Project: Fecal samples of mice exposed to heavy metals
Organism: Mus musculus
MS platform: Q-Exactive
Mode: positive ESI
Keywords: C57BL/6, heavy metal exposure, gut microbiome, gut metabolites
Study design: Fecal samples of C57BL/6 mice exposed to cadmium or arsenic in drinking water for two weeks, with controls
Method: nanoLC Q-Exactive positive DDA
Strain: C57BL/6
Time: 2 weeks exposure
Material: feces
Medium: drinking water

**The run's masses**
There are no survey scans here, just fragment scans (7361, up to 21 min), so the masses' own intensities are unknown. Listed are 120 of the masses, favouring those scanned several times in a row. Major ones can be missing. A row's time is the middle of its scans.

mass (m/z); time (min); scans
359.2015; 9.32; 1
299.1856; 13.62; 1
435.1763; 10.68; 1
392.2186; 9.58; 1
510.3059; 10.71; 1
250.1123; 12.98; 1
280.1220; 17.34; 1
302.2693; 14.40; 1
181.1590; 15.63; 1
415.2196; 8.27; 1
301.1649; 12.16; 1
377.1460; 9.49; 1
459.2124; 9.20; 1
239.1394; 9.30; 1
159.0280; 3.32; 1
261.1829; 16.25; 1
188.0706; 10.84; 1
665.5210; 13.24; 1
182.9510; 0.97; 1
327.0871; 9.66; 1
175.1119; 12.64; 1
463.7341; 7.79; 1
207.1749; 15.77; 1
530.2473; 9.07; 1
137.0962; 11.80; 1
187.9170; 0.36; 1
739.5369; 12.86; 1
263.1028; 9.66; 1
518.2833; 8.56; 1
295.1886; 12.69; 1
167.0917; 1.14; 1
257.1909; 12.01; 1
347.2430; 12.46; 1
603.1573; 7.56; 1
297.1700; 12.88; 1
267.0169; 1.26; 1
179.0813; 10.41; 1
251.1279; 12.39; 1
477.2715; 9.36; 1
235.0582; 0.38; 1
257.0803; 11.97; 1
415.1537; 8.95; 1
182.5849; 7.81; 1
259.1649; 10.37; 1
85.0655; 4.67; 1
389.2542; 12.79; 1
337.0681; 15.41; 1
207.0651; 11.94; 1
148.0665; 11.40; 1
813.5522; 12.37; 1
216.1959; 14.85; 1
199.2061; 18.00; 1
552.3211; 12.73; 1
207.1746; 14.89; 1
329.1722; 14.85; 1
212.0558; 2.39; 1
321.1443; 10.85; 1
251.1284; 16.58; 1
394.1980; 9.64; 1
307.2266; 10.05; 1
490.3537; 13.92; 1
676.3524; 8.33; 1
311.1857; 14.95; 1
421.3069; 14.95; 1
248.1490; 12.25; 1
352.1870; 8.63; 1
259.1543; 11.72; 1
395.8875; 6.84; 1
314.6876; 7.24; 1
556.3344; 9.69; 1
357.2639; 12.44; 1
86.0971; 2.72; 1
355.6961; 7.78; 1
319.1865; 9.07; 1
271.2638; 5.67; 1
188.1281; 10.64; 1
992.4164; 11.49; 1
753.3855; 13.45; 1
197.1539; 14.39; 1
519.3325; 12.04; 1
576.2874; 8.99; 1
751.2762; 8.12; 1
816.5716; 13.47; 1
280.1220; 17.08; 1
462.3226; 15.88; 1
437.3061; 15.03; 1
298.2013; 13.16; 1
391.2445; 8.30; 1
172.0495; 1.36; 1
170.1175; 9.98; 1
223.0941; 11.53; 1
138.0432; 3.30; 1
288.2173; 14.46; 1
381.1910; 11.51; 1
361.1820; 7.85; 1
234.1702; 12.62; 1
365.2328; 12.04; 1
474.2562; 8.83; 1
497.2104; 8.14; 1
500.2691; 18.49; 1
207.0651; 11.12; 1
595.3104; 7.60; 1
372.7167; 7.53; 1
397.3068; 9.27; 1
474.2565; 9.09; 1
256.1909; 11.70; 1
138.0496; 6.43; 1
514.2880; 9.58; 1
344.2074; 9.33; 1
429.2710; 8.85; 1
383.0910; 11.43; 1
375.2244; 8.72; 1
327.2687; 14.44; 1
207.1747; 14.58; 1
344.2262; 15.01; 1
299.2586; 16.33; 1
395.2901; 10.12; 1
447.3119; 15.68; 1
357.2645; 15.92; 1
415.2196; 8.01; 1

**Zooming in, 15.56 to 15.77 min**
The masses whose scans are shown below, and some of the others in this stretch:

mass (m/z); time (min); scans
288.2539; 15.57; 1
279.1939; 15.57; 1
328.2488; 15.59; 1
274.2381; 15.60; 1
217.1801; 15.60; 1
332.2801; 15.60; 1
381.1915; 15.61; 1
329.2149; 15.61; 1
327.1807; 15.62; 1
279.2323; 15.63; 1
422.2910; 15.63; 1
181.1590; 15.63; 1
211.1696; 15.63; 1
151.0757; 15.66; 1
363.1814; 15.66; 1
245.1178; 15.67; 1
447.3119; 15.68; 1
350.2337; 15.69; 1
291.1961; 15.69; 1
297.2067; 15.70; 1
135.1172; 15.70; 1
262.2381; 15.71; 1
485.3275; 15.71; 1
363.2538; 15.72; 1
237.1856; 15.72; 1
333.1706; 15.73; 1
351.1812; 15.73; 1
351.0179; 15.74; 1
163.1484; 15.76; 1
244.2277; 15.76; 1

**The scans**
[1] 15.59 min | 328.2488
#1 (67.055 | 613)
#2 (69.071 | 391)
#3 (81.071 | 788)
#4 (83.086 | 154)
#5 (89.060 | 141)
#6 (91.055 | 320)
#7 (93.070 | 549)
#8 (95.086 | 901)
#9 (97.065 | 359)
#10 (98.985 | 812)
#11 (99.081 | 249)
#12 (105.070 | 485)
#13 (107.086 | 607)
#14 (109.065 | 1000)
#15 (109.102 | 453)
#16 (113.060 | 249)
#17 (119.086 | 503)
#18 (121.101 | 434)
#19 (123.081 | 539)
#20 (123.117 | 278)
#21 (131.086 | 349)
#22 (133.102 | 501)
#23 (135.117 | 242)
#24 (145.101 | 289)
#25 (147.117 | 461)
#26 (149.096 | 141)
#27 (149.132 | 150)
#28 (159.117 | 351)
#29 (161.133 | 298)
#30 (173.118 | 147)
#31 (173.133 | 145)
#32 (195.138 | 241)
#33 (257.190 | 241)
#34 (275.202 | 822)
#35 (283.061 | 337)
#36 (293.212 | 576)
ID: C18H34NO4+; most likely C18H30O4 as [M+NH4]+. No structure assigned.
Fragment ions:
- 293.212 = C18H29O3+ (H2O + NH3 lost)
- 275.202 = C18H27O2+ (2 H2O + NH3 lost)
- 195.138 = C12H19O2+
- 173.133 = C13H17+
- 173.118 = C9H17O3+
- 161.133 = C12H17+
- 159.117 = C12H15+
- 149.132 = C11H17+
- 149.096 = C10H13O+
- 147.117 = C11H15+
- 145.101 = C11H13+
- 135.117 = C10H15+
- 133.102 = C10H13+
- 131.086 = C10H11+
- 123.117 = C9H15+
- 123.081 = C8H11O+
- 121.101 = C9H13+
- 119.086 = C9H11+
- 113.060 = C6H9O2+
- 109.102 = C8H13+
- 109.065 = C7H9O+
- 107.086 = C8H11+
- 105.070 = C8H9+
- 99.081 = C6H11O+
- 97.065 = C6H9O+
- 95.086 = C7H11+
- 93.070 = C7H9+
- 91.055 = C7H7+
- 83.086 = C6H11+
- 81.071 = C6H9+
- 69.071 = C5H9+
- 67.055 = C5H7+

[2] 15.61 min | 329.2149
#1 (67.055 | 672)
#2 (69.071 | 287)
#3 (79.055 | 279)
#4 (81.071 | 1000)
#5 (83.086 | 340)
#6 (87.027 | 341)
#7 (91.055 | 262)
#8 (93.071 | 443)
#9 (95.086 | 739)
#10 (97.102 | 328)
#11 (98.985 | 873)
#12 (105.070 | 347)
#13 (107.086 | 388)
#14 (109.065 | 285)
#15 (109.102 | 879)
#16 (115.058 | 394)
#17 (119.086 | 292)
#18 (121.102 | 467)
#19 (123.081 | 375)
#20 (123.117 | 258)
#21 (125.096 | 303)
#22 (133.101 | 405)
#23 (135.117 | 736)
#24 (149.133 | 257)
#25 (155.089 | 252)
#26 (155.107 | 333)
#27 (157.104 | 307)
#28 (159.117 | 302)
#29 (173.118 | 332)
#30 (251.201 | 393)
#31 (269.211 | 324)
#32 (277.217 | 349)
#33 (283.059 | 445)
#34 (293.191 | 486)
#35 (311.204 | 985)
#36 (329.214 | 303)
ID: Tentative composition C18H33O3S+. This scan alone may not settle the call.
Fragment ions:
- 329.214 = precursor
- 311.204 = C18H31O2S+ (H2O lost)
- 277.217 = C18H29O2+
- 269.211 = C16H29O3+ (C2H4S lost)
- 251.201 = C16H27O2+ (C2H6OS lost)
- 173.118 = C9H17O3+
- 159.117 = C12H15+
- 155.107 = C9H15O2+
- 155.089 = C9H15S+
- 149.133 = C11H17+
- 135.117 = C10H15+
- 133.101 = C10H13+
- 125.096 = C8H13O+
- 123.117 = C9H15+
- 123.081 = C8H11O+
- 121.102 = C9H13+
- 119.086 = C9H11+
- 115.058 = C6H11S+
- 109.102 = C8H13+
- 109.065 = C7H9O+
- 107.086 = C8H11+
- 105.070 = C8H9+
- 97.102 = C7H13+
- 95.086 = C7H11+
- 93.071 = C7H9+
- 91.055 = C7H7+
- 87.027 = C4H7S+
- 83.086 = C6H11+
- 81.071 = C6H9+
- 79.055 = C6H7+
- 69.071 = C5H9+
- 67.055 = C5H7+

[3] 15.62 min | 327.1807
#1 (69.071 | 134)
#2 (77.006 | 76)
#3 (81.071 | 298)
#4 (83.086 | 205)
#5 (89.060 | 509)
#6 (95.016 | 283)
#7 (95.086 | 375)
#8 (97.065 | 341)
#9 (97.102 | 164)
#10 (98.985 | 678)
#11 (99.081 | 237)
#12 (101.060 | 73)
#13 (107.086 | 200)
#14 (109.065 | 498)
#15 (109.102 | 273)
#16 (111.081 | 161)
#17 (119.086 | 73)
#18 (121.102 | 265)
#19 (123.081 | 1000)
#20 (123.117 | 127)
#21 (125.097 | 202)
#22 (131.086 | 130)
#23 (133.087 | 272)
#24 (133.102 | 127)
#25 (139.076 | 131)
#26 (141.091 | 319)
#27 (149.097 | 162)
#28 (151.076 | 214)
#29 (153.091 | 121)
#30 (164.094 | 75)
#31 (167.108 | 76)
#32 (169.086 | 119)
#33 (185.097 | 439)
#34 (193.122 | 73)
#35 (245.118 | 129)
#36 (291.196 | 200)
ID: Small ions: 133.102 C10H13+, 133.087 C6H13O3+, 131.086 C10H11+, 123.117 C9H15+, 121.102 C9H13+, 119.086 C9H11+, 109.102 C8H13+, 109.065 C7H9O+, 107.086 C8H11+, 101.060 C5H9O2+, 99.081 C6H11O+, 97.102 C7H13+, 97.065 C6H9O+, 95.086 C7H11+, 89.060 C4H9O2+, 83.086 C6H11+, 81.071 C6H9+, 69.071 C5H9+.

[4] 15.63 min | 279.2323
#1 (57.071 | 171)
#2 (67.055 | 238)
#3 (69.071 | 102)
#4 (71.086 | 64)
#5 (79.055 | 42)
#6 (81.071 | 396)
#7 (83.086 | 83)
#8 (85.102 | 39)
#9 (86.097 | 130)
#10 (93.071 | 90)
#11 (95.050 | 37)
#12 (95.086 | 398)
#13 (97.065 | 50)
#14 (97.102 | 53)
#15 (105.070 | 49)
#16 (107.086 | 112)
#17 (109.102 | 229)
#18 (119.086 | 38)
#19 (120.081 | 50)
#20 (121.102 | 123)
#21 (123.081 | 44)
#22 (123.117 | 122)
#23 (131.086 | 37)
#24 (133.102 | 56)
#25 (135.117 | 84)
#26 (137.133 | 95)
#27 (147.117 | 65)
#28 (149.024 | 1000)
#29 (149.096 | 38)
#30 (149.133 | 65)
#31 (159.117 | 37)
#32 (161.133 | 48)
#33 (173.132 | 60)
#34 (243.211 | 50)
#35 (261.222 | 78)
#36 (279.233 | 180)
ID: Small ions: 149.133 C11H17+, 147.117 C11H15+, 137.133 C10H17+, 135.117 C10H15+, 133.102 C10H13+, 123.117 C9H15+, 121.102 C9H13+, 109.102 C8H13+, 107.086 C8H11+, 97.102 C7H13+, 97.065 C6H9O+, 95.086 C7H11+, 93.071 C7H9+, 86.097 C5H12N+, 83.086 C6H11+, 81.071 C6H9+, 71.086 C5H11+, 69.071 C5H9+, 67.055 C5H7+, 57.071 C4H9+.

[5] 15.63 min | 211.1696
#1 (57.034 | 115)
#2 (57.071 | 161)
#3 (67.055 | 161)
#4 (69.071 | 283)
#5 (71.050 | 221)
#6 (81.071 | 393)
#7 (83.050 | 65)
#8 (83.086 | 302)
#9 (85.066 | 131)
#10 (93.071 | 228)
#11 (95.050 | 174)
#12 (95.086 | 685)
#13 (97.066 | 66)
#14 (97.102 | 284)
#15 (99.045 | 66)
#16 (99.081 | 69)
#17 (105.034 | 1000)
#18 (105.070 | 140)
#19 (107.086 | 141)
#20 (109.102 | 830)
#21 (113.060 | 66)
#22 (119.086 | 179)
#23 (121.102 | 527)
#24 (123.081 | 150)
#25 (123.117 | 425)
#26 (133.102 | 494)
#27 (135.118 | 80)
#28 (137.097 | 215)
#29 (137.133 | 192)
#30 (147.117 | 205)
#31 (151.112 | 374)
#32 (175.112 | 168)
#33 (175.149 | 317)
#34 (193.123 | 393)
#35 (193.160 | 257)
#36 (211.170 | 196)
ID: C13H23O2+; most likely C13H22O2 as [M+H]+. No structure assigned.
Fragment ions:
- 211.170 = precursor
- 193.160 = C13H21O+ (H2O lost)
- 175.149 = C13H19+ (2 H2O lost)
- 151.112 = C10H15O+ (C3H8O lost)
- 147.117 = C11H15+
- 137.133 = C10H17+ (C3H6O2 lost)
- 137.097 = C9H13O+ (C4H10O lost)
- 135.118 = C10H15+ (C3H8O2 lost)
- 133.102 = C10H13+
- 123.117 = C9H15+ (C4H8O2 lost)
- 123.081 = C8H11O+ (C5H12O lost)
- 121.102 = C9H13+ (C4H10O2 lost)
- 113.060 = C6H9O2+ (C7H14 lost)
- 109.102 = C8H13+
- 107.086 = C8H11+
- 105.070 = C8H9+
- 99.081 = C6H11O+
- 99.045 = C5H7O2+
- 97.102 = C7H13+
- 97.066 = C6H9O+
- 95.086 = C7H11+
- 95.050 = C6H7O+
- 93.071 = C7H9+
- 85.066 = C5H9O+
- 83.086 = C6H11+
- 83.050 = C5H7O+
- 81.071 = C6H9+
- 71.050 = C4H7O+
- 69.071 = C5H9+
- 67.055 = C5H7+
- 57.071 = C4H9+
- 57.034 = C3H5O+

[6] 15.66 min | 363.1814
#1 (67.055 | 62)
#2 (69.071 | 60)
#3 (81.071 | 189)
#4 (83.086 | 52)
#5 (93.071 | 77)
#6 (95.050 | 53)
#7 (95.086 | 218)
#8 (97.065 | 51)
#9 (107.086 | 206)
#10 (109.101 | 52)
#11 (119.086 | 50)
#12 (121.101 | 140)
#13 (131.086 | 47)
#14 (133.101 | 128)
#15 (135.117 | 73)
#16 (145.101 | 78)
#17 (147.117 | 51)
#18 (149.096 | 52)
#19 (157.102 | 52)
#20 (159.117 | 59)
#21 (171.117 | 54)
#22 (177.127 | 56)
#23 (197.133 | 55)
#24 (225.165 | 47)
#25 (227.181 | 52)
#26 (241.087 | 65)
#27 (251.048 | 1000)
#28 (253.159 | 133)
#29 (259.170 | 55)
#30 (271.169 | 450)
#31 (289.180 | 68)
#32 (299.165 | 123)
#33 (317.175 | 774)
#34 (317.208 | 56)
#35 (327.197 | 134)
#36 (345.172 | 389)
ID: C20H27O6+; most likely C20H26O6 as [M+H]+. No structure assigned.
Fragment ions:
- 345.172 = C20H25O5+ (H2O lost)
- 317.175 = C19H25O4+ (CH2O2 lost)
- 299.165 = C19H23O3+ (CH2O2 + H2O lost)
- 289.180 = C18H25O3+ (C2H2O3 lost)
- 271.169 = C18H23O2+ (C2H4O4 lost)
- 259.170 = C17H23O2+
- 253.159 = C18H21O+
- 227.181 = C17H23+
- 225.165 = C17H21+
- 197.133 = C15H17+
- 171.117 = C13H15+
- 159.117 = C12H15+
- 157.102 = C12H13+
- 149.096 = C10H13O+
- 147.117 = C11H15+
- 145.101 = C11H13+
- 135.117 = C10H15+
- 133.101 = C10H13+
- 131.086 = C10H11+
- 121.101 = C9H13+
- 119.086 = C9H11+
- 109.101 = C8H13+
- 107.086 = C8H11+
- 97.065 = C6H9O+
- 95.086 = C7H11+
- 95.050 = C6H7O+
- 93.071 = C7H9+
- 83.086 = C6H11+
- 81.071 = C6H9+
- 69.071 = C5H9+
- 67.055 = C5H7+
Ranked candidates for C20H26O6 [M+H]+:
- gibberellin A25, C=C1CC23CC1CCC2C1(C(=O)O)CCCC(C)(C(=O)O)C1C3C(=O)O (18%)
- not listed (82%)

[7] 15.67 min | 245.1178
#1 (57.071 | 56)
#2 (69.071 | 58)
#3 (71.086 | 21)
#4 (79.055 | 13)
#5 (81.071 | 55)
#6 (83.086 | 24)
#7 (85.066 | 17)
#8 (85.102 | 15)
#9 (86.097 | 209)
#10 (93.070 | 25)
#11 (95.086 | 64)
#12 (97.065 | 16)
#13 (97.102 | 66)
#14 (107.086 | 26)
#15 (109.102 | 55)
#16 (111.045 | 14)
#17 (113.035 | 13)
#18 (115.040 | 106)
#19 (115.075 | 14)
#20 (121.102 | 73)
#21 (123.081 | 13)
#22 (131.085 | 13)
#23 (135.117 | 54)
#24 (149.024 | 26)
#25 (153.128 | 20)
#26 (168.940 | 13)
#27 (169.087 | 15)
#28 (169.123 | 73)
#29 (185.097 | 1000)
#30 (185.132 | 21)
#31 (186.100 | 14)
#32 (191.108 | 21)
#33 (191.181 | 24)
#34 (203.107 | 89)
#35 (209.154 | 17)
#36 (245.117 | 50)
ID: Precursor loses C2H4O2 to 185.097. Small ions: 135.117 C10H15+, 121.102 C9H13+, 115.040 C5H7O3+, 109.102 C8H13+, 97.102 C7H13+, 95.086 C7H11+, 86.097 C5H12N+, 81.071 C6H9+, 69.071 C5H9+, 57.071 C4H9+.

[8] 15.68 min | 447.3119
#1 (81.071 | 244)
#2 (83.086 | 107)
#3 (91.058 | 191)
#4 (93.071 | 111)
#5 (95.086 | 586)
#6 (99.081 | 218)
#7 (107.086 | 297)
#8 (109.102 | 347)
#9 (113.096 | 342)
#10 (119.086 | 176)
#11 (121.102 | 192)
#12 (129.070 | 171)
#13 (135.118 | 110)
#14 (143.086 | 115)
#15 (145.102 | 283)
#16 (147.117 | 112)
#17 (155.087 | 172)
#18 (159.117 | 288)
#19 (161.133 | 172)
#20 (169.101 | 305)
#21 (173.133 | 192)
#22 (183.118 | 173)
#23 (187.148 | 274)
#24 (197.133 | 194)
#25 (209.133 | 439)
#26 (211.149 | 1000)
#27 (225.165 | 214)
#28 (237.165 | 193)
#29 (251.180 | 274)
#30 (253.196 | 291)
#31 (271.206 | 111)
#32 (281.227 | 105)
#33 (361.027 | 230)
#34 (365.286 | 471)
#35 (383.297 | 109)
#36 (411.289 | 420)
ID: Tentative composition C27H43O5+.
Fragment ions:
- 383.297 = C26H39O2+ (CH2O2 + H2O lost)
- 365.286 = C26H37O+
- 281.227 = C21H29+
- 271.206 = C19H27O+
- 253.196 = C19H25+
- 237.165 = C18H21+
- 225.165 = C17H21+
- 211.149 = C16H19+
- 209.133 = C16H17+
- 197.133 = C15H17+
- 187.148 = C14H19+
- 183.118 = C14H15+
- 173.133 = C13H17+
- 169.101 = C13H13+
- 161.133 = C12H17+
- 159.117 = C12H15+
- 155.087 = C12H11+
- 147.117 = C11H15+
- 145.102 = C11H13+
- 143.086 = C11H11+
- 135.118 = C10H15+
- 129.070 = C10H9+
- 121.102 = C9H13+
- 119.086 = C9H11+
- 113.096 = C7H13O+
- 109.102 = C8H13+
- 107.086 = C8H11+
- 99.081 = C6H11O+
- 95.086 = C7H11+
- 93.071 = C7H9+
- 83.086 = C6H11+
- 81.071 = C6H9+

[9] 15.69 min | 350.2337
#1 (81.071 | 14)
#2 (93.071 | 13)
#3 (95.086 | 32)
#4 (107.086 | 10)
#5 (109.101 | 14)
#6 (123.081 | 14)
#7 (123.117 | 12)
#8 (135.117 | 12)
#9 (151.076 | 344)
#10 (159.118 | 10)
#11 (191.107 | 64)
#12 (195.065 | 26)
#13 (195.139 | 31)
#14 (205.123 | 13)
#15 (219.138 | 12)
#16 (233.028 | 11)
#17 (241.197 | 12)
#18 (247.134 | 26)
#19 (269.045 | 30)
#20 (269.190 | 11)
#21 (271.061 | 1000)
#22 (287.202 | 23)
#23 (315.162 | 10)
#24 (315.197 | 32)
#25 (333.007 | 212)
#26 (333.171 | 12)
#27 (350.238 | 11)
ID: Ion formula C20H32NO4+; adduct and structure open. Much of the strong signal is not assigned to this ion.

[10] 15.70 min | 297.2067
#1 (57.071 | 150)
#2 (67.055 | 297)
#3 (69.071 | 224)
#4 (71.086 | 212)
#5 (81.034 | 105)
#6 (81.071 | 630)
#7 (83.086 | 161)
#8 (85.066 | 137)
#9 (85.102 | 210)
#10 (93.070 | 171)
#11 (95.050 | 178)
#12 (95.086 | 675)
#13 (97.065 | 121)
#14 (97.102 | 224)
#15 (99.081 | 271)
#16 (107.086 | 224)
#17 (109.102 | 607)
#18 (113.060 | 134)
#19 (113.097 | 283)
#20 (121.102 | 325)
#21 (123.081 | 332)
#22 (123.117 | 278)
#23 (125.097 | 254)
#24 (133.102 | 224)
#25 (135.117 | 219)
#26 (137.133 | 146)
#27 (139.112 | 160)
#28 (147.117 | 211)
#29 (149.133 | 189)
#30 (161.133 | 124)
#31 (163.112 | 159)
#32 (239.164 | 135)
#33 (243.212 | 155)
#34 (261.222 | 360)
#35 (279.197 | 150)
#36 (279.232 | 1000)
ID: Tentative composition C17H29O4+.
Fragment ions:
- 279.197 = C17H27O3+ (H2O lost)
- 239.164 = C14H23O3+ (C3H6O lost)
- 163.112 = C11H15O+
- 161.133 = C12H17+
- 149.133 = C11H17+
- 147.117 = C11H15+
- 139.112 = C9H15O+
- 137.133 = C10H17+
- 135.117 = C10H15+
- 133.102 = C10H13+
- 125.097 = C8H13O+
- 123.117 = C9H15+
- 123.081 = C8H11O+
- 121.102 = C9H13+
- 113.097 = C7H13O+
- 113.060 = C6H9O2+
- 109.102 = C8H13+
- 107.086 = C8H11+
- 99.081 = C6H11O+
- 97.102 = C7H13+
- 97.065 = C6H9O+
- 95.086 = C7H11+
- 95.050 = C6H7O+
- 93.070 = C7H9+
- 85.102 = C6H13+
- 85.066 = C5H9O+
- 83.086 = C6H11+
- 81.071 = C6H9+
- 81.034 = C5H5O+
- 71.086 = C5H11+
- 69.071 = C5H9+
- 67.055 = C5H7+
- 57.071 = C4H9+

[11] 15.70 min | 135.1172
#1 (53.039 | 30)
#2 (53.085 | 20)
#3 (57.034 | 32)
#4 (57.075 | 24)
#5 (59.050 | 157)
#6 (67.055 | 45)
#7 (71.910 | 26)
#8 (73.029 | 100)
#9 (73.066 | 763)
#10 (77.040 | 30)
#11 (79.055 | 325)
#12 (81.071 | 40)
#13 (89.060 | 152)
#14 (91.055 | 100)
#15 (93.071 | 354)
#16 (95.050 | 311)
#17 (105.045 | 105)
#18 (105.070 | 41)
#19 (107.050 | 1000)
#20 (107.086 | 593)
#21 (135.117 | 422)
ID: Ion formula C10H15+; adduct and structure open.

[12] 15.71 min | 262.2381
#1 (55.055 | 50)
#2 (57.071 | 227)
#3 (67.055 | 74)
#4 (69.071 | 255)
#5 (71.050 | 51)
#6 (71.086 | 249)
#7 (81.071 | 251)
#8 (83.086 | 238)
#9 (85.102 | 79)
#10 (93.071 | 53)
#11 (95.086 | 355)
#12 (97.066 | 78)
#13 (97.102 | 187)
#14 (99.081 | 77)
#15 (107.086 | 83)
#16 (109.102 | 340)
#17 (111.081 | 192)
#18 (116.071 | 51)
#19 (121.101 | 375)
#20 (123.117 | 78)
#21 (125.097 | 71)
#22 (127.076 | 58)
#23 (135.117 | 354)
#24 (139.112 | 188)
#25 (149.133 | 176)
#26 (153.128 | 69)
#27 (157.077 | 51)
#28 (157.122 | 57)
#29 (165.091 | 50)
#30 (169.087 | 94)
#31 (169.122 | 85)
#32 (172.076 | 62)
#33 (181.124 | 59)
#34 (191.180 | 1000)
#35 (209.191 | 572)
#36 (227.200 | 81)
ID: C14H32NO3+; most likely C14H28O3 as [M+NH4]+. No structure assigned.
Fragment ions:
- 209.191 = C14H25O+ (2 H2O + NH3 lost)
- 191.180 = C14H23+
- 149.133 = C11H17+
- 139.112 = C9H15O+
- 135.117 = C10H15+
- 127.076 = C7H11O2+
- 125.097 = C8H13O+
- 123.117 = C9H15+
- 121.101 = C9H13+
- 111.081 = C7H11O+
- 109.102 = C8H13+
- 107.086 = C8H11+
- 99.081 = C6H11O+
- 97.102 = C7H13+
- 97.066 = C6H9O+
- 95.086 = C7H11+
- 93.071 = C7H9+
- 85.102 = C6H13+
- 83.086 = C6H11+
- 81.071 = C6H9+
- 71.086 = C5H11+
- 71.050 = C4H7O+
- 69.071 = C5H9+
- 67.055 = C5H7+
- 57.071 = C4H9+
- 55.055 = C4H7+

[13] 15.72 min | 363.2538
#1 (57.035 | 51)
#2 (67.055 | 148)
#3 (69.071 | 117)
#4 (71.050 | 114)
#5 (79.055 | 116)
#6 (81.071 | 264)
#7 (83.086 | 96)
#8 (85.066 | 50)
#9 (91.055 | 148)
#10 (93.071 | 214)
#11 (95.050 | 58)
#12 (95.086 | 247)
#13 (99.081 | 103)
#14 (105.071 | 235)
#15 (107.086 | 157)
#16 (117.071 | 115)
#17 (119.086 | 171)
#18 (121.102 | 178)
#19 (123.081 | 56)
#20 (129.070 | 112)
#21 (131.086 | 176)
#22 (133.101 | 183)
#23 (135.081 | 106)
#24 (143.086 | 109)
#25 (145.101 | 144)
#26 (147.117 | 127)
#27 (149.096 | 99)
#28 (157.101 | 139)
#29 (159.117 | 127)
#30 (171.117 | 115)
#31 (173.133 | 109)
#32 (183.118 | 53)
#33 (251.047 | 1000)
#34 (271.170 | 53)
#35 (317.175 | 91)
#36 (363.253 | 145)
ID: C22H35O4+; most likely C22H34O4 as [M+H]+. No structure assigned.
Fragment ions:
- 363.253 = precursor
- 183.118 = C14H15+
- 173.133 = C13H17+
- 171.117 = C13H15+
- 159.117 = C12H15+
- 157.101 = C12H13+
- 149.096 = C10H13O+
- 147.117 = C11H15+
- 145.101 = C11H13+
- 143.086 = C11H11+
- 135.081 = C9H11O+
- 133.101 = C10H13+
- 131.086 = C10H11+
- 129.070 = C10H9+
- 123.081 = C8H11O+
- 121.102 = C9H13+
- 119.086 = C9H11+
- 117.071 = C9H9+
- 107.086 = C8H11+
- 105.071 = C8H9+
- 99.081 = C6H11O+
- 95.086 = C7H11+
- 95.050 = C6H7O+
- 93.071 = C7H9+
- 91.055 = C7H7+
- 85.066 = C5H9O+
- 83.086 = C6H11+
- 81.071 = C6H9+
- 79.055 = C6H7+
- 71.050 = C4H7O+
- 69.071 = C5H9+
- 67.055 = C5H7+
- 57.035 = C3H5O+

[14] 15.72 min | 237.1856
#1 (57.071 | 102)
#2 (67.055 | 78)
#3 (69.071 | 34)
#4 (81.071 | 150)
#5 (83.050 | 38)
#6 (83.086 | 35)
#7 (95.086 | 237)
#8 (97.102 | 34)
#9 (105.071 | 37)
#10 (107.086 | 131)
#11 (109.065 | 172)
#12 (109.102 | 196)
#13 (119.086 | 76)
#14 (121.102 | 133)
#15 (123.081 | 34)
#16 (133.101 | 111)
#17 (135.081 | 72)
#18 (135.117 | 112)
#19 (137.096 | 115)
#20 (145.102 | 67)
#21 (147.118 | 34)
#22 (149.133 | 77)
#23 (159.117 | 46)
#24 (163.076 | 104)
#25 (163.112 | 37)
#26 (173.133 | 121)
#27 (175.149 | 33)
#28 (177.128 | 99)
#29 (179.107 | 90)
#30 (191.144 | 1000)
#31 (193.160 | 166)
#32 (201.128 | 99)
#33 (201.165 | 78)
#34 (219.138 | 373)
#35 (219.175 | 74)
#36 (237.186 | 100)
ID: C15H25O2+; most likely C15H24O2 as [M+H]+. No structure assigned.
Fragment ions:
- 237.186 = precursor
- 219.175 = C15H23O+ (H2O lost)
- 201.165 = C15H21+ (2 H2O lost)
- 193.160 = C13H21O+ (C2H4O lost)
- 191.144 = C13H19O+ (C2H6O lost)
- 179.107 = C11H15O2+ (C4H10 lost)
- 177.128 = C12H17O+ (C3H8O lost)
- 173.133 = C13H17+
- 159.117 = C12H15+
- 149.133 = C11H17+ (C4H8O2 lost)
- 137.096 = C9H13O+
- 135.117 = C10H15+
- 135.081 = C9H11O+
- 133.101 = C10H13+
- 121.102 = C9H13+
- 119.086 = C9H11+
- 109.102 = C8H13+
- 109.065 = C7H9O+
- 107.086 = C8H11+
- 95.086 = C7H11+
- 81.071 = C6H9+
- 67.055 = C5H7+
- 57.071 = C4H9+

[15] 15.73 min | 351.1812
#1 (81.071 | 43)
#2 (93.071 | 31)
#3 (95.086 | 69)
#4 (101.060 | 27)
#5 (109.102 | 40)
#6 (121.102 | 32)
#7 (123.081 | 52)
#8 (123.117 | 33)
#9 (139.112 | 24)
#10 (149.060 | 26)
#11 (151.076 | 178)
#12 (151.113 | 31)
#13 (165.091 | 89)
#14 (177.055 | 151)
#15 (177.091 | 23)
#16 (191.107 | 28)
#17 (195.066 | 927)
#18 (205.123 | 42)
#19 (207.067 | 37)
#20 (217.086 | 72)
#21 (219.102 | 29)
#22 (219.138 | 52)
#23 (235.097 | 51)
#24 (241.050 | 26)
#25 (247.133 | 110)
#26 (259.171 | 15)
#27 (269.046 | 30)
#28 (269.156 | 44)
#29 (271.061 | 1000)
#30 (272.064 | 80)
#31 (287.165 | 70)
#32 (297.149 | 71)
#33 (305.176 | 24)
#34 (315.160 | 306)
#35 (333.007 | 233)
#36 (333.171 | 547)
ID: C19H27O6+; most likely C19H26O6 as [M+H]+. No structure assigned.
Fragment ions:
- 333.171 = C19H25O5+ (H2O lost)
- 315.160 = C19H23O4+ (2 H2O lost)
- 297.149 = C19H21O3+ (3 H2O lost)
- 287.165 = C18H23O3+ (CH2O2 + H2O lost)
- 269.156 = C18H21O2+
- 247.133 = C15H19O3+
- 235.097 = C13H15O4+
- 217.086 = C13H13O3+
- 205.123 = C13H17O2+
- 195.066 = C10H11O4+
- 177.055 = C10H9O3+
- 165.091 = C10H13O2+
- 151.076 = C9H11O2+
- 123.081 = C8H11O+
- 95.086 = C7H11+
- 81.071 = C6H9+

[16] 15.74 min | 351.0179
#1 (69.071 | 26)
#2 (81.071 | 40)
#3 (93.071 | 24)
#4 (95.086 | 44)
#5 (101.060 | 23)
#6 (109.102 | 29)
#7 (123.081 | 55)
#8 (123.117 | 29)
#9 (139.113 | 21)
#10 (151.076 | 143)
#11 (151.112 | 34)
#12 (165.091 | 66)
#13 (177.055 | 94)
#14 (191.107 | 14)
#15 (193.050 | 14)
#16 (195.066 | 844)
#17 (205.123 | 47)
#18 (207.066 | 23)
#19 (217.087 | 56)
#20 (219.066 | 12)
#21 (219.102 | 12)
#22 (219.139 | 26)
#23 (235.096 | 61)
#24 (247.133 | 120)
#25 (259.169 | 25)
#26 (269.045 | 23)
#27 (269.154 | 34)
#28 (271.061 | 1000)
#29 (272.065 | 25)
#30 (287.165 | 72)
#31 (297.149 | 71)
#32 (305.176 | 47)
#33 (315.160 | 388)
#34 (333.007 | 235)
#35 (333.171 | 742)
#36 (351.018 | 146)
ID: C15H11O8S+; most likely C15H10O8S as [M+H]+. No structure assigned.

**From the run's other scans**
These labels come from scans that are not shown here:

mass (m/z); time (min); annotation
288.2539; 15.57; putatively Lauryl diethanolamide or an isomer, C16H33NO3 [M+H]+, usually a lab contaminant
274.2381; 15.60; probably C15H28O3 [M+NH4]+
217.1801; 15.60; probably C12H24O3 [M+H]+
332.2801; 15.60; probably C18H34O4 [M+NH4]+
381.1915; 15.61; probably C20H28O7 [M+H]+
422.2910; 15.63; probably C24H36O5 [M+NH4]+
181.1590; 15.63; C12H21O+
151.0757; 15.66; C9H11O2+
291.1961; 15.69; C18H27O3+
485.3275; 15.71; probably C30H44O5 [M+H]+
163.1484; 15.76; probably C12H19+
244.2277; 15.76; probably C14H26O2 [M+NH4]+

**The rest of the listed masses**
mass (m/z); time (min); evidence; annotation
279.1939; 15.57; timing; probably [M+Na]+ of the molecule that gives 274.2381 (C15H28O3)
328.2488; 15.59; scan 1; probably C18H30O4 [M+NH4]+
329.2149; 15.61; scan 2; tentatively C18H33O3S+
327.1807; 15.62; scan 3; unknown
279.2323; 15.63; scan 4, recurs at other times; unknown (perhaps background, or a peak's tail)
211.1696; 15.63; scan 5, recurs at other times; probably C13H22O2 [M+H]+ (perhaps background, or a peak's tail)
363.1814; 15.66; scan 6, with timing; probably [M+H-H2O]+ of the molecule that gives 381.1915 (C20H28O7)
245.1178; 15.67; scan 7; unknown
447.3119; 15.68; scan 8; tentatively C27H43O5+
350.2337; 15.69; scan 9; probably C20H32NO4+ (the spectrum may be mixed)
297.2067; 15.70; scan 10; tentatively C17H29O4+
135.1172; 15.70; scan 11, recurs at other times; probably C10H15+ (perhaps background, or a peak's tail)
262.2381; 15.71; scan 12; probably C14H28O3 [M+NH4]+
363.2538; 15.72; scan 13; probably C22H34O4 [M+H]+
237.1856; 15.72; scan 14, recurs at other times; probably C15H24O2 [M+H]+ (perhaps background, or a peak's tail)
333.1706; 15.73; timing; probably [M+H-H2O]+ of the molecule that gives 351.1812 (C19H26O6)
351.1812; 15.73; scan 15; probably C19H26O6 [M+H]+
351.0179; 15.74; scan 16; probably C15H10O8S [M+H]+

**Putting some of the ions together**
- At 15.60 min, 2 masses probably come from one molecule, C15H28O3: 274.2381 [M+NH4]+ and 279.1939 [M+Na]+.
- At 15.61 min, 2 masses probably come from one molecule, C20H28O7: 381.1915 [M+H]+ and 363.1814 [M+H-H2O]+.
- At 15.73 min, 2 masses probably come from one molecule, C19H26O6: 351.1812 [M+H]+ and 333.1706 [M+H-H2O]+.